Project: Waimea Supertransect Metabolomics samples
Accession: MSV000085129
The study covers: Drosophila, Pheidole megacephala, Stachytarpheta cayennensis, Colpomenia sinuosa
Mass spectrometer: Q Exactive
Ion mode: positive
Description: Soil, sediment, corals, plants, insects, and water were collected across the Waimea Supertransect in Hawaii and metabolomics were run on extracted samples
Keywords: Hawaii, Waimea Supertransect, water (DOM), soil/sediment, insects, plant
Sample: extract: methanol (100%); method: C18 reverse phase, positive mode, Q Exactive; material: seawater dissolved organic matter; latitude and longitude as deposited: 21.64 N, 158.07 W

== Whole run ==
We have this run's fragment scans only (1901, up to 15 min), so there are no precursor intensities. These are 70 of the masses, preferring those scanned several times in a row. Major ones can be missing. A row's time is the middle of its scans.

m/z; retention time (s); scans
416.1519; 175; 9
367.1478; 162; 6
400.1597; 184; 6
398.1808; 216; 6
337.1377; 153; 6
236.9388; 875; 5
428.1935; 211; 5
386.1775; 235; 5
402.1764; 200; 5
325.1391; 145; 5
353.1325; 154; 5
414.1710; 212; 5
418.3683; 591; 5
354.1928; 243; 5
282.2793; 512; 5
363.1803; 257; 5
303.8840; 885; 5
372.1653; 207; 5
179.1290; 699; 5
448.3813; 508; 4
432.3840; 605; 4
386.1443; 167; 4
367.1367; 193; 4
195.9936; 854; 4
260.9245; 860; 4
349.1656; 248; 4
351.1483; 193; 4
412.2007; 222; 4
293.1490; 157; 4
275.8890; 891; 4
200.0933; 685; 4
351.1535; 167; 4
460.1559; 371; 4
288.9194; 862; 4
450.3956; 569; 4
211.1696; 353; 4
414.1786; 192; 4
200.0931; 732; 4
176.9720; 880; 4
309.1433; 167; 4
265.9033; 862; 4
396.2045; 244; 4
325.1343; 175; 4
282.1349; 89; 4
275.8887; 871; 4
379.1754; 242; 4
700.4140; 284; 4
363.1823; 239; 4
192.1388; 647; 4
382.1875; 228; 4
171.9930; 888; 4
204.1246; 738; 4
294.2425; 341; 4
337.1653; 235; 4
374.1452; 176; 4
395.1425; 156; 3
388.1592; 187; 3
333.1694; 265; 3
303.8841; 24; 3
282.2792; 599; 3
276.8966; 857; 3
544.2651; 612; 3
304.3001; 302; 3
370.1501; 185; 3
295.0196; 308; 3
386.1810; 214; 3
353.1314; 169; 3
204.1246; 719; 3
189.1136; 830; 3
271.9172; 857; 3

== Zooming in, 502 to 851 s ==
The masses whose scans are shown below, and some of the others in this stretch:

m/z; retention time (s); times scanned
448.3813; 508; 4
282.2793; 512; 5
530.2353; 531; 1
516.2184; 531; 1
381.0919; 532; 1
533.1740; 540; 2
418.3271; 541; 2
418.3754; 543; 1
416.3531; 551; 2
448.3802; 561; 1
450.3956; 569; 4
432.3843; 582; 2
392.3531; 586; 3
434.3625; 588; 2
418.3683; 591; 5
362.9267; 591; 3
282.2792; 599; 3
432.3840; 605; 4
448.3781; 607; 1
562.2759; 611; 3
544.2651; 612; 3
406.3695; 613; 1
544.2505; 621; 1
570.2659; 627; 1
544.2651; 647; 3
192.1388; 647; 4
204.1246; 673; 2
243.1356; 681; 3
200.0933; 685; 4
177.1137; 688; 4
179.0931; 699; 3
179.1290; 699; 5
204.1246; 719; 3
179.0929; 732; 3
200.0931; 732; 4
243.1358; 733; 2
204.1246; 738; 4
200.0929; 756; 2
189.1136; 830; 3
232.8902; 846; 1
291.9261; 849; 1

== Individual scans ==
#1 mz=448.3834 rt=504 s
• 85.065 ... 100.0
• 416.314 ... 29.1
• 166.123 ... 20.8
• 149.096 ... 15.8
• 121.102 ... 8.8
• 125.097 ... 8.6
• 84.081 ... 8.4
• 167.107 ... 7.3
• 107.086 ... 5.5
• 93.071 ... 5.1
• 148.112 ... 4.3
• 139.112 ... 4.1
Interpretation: By mass alone: 125.097 C8H13O+, 121.102 C9H13+, 107.086 C8H11+, 85.065 C5H9O+, 84.081 C5H10N+.

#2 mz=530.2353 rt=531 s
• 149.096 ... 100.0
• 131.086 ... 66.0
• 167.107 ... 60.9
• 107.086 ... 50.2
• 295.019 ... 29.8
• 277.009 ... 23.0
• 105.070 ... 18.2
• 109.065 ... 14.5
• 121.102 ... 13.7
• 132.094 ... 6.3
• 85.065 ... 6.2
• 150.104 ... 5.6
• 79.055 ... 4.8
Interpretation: By mass alone: 131.086 C10H11+, 121.102 C9H13+, 109.065 C7H9O+, 107.086 C8H11+, 105.070 C8H9+. Ranked ion formulas (unconfirmed): C23H36N3O11+, score 0.34.

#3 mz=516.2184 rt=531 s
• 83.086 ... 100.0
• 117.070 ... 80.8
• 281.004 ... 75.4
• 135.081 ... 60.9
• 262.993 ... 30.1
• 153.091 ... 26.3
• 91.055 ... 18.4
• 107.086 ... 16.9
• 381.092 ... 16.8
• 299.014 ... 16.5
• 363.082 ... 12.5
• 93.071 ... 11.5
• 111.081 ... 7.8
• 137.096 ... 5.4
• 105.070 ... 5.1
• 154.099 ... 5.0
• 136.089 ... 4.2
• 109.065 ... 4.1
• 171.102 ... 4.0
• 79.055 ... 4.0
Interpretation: By mass alone: 117.070 C9H9+, 107.086 C8H11+, 93.071 C7H9+, 91.055 C7H7+, 83.086 C6H11+. Commonly read as 91.055 (benzyl or tropylium), though other structures fit.

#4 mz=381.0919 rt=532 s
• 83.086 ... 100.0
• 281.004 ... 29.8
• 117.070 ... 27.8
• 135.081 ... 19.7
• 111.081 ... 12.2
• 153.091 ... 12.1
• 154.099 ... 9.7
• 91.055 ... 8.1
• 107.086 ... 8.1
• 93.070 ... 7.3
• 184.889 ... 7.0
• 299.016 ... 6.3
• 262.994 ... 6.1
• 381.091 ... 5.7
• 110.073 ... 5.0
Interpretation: By mass alone: 117.070 C9H9+, 111.081 C7H11O+, 107.086 C8H11+, 91.055 C7H7+, 83.086 C6H11+. Ranked ion formulas (unconfirmed): C16H17N2O9+, score 0.08.

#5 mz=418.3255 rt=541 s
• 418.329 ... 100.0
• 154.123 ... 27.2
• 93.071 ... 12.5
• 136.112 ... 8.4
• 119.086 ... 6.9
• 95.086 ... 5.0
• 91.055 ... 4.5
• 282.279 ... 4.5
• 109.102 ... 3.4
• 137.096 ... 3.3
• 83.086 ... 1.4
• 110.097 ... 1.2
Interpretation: By mass alone: 136.112 C9H14N+, 119.086 C9H11+, 95.086 C7H11+, 93.071 C7H9+, 91.055 C7H7+. Commonly read as 91.055 (benzyl or tropylium), though other structures fit.

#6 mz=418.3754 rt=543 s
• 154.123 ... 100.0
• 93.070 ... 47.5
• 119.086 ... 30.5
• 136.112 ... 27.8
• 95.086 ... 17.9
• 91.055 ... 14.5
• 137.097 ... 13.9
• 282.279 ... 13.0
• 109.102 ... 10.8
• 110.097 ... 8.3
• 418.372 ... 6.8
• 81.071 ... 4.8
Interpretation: By mass alone: 136.112 C9H14N+, 119.086 C9H11+, 95.086 C7H11+, 93.070 C7H9+, 91.055 C7H7+.

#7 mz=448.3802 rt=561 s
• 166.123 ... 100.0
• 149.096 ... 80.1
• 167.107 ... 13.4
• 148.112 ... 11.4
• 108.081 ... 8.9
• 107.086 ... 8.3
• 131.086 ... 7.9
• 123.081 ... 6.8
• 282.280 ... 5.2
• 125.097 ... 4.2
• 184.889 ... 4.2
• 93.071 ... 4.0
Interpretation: Ion formula probably C28H50NO3+. This scan alone may not settle the call.

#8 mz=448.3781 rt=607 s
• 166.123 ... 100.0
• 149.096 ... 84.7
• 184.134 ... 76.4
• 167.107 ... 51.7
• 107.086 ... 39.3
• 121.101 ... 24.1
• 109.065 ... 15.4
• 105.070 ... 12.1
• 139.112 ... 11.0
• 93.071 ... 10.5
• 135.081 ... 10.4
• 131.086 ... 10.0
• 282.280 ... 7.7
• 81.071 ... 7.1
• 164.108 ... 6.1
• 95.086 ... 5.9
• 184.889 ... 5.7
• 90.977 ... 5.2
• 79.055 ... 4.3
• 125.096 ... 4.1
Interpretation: Ion formula probably C28H50NO3+.

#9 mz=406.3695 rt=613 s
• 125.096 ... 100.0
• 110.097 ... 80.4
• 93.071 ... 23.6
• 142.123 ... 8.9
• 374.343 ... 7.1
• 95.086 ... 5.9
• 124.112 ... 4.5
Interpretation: Likely formula C26H47NO2 ([M+H]+, ion C26H48NO2+).

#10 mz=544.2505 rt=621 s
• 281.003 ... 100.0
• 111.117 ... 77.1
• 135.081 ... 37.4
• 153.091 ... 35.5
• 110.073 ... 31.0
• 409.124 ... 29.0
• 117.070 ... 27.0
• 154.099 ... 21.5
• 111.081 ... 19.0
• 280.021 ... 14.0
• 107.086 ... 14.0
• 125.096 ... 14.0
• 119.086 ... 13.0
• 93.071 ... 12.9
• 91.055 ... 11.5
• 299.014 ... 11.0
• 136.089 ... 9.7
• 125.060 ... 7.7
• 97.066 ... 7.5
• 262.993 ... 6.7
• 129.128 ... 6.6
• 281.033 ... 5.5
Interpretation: By mass alone: 119.086 C9H11+, 117.070 C9H9+, 111.117 C8H15+, 111.081 C7H11O+, 107.086 C8H11+. Ranked ion formulas (unconfirmed): C24H38N3O11+, score 0.17.

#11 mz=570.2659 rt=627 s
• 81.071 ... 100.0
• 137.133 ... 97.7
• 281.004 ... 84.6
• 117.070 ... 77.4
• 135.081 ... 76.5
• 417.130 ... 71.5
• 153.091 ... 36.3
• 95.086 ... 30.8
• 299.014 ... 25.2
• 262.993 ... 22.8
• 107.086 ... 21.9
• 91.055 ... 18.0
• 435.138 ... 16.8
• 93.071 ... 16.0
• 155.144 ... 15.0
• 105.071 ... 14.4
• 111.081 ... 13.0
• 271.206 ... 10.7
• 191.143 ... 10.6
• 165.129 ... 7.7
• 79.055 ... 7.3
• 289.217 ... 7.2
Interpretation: By mass alone: 137.133 C10H17+, 135.081 C9H11O+, 117.070 C9H9+, 95.086 C7H11+, 81.071 C6H9+. Ranked ion formulas (unconfirmed): C26H40N3O11+, score 0.15.

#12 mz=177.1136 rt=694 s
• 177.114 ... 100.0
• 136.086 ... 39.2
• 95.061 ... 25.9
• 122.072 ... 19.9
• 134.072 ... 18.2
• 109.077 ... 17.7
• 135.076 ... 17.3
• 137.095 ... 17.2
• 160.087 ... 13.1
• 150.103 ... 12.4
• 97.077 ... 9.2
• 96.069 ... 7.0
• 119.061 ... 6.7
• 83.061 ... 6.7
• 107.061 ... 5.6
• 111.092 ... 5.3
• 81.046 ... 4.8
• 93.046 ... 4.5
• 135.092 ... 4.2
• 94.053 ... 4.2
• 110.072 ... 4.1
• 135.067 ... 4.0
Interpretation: Neutral losses: NH3 to 160.087, HCN to 150.103, C3H6 to 135.067. The ion is C9H13N4+.

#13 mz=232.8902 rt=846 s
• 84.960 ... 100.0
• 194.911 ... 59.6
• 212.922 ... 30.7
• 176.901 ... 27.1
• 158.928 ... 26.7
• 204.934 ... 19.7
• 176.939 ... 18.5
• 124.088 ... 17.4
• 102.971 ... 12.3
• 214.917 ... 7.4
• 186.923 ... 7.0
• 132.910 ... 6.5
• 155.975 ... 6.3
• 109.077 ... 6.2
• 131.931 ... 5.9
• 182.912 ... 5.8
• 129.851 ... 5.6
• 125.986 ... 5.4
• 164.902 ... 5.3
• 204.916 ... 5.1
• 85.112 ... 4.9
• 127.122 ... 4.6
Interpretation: Likely inorganic or metal-containing ion.

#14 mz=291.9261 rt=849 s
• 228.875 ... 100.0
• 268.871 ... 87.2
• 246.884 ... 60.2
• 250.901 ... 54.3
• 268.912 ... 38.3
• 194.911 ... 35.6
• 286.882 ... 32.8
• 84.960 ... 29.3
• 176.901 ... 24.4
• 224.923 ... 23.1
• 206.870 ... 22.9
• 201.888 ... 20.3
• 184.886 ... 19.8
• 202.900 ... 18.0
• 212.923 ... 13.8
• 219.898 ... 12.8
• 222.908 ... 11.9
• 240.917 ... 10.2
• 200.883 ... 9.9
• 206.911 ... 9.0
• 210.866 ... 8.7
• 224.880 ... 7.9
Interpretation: Likely inorganic or metal-containing ion.

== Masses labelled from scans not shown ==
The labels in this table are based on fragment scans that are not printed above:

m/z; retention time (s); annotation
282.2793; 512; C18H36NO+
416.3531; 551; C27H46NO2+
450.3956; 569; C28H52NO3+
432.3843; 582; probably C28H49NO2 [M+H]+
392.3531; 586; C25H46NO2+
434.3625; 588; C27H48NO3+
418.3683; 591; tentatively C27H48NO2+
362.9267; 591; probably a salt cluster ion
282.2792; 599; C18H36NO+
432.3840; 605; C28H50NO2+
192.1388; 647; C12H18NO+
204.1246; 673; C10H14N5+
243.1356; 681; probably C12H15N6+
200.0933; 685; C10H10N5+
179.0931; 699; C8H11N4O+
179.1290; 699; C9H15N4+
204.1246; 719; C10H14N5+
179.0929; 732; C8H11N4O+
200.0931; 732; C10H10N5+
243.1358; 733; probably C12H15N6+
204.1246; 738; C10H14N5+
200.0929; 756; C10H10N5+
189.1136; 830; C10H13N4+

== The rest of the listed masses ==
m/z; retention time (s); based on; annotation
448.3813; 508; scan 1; unknown
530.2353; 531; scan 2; unknown
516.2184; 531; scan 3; unknown
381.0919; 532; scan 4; unknown
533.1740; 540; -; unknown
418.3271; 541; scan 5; unknown
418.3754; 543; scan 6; unknown
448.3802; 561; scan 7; tentatively C28H50NO3+
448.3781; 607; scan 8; tentatively C28H50NO3+
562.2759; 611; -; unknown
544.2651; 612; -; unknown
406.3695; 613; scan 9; probably C26H47NO2 [M+H]+
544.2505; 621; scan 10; unknown
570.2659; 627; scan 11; unknown
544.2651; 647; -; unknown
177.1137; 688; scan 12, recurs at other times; C9H13N4+ (perhaps background, or a peak's tail)
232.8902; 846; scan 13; probably an inorganic or metal-containing ion
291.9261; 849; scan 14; probably an inorganic or metal-containing ion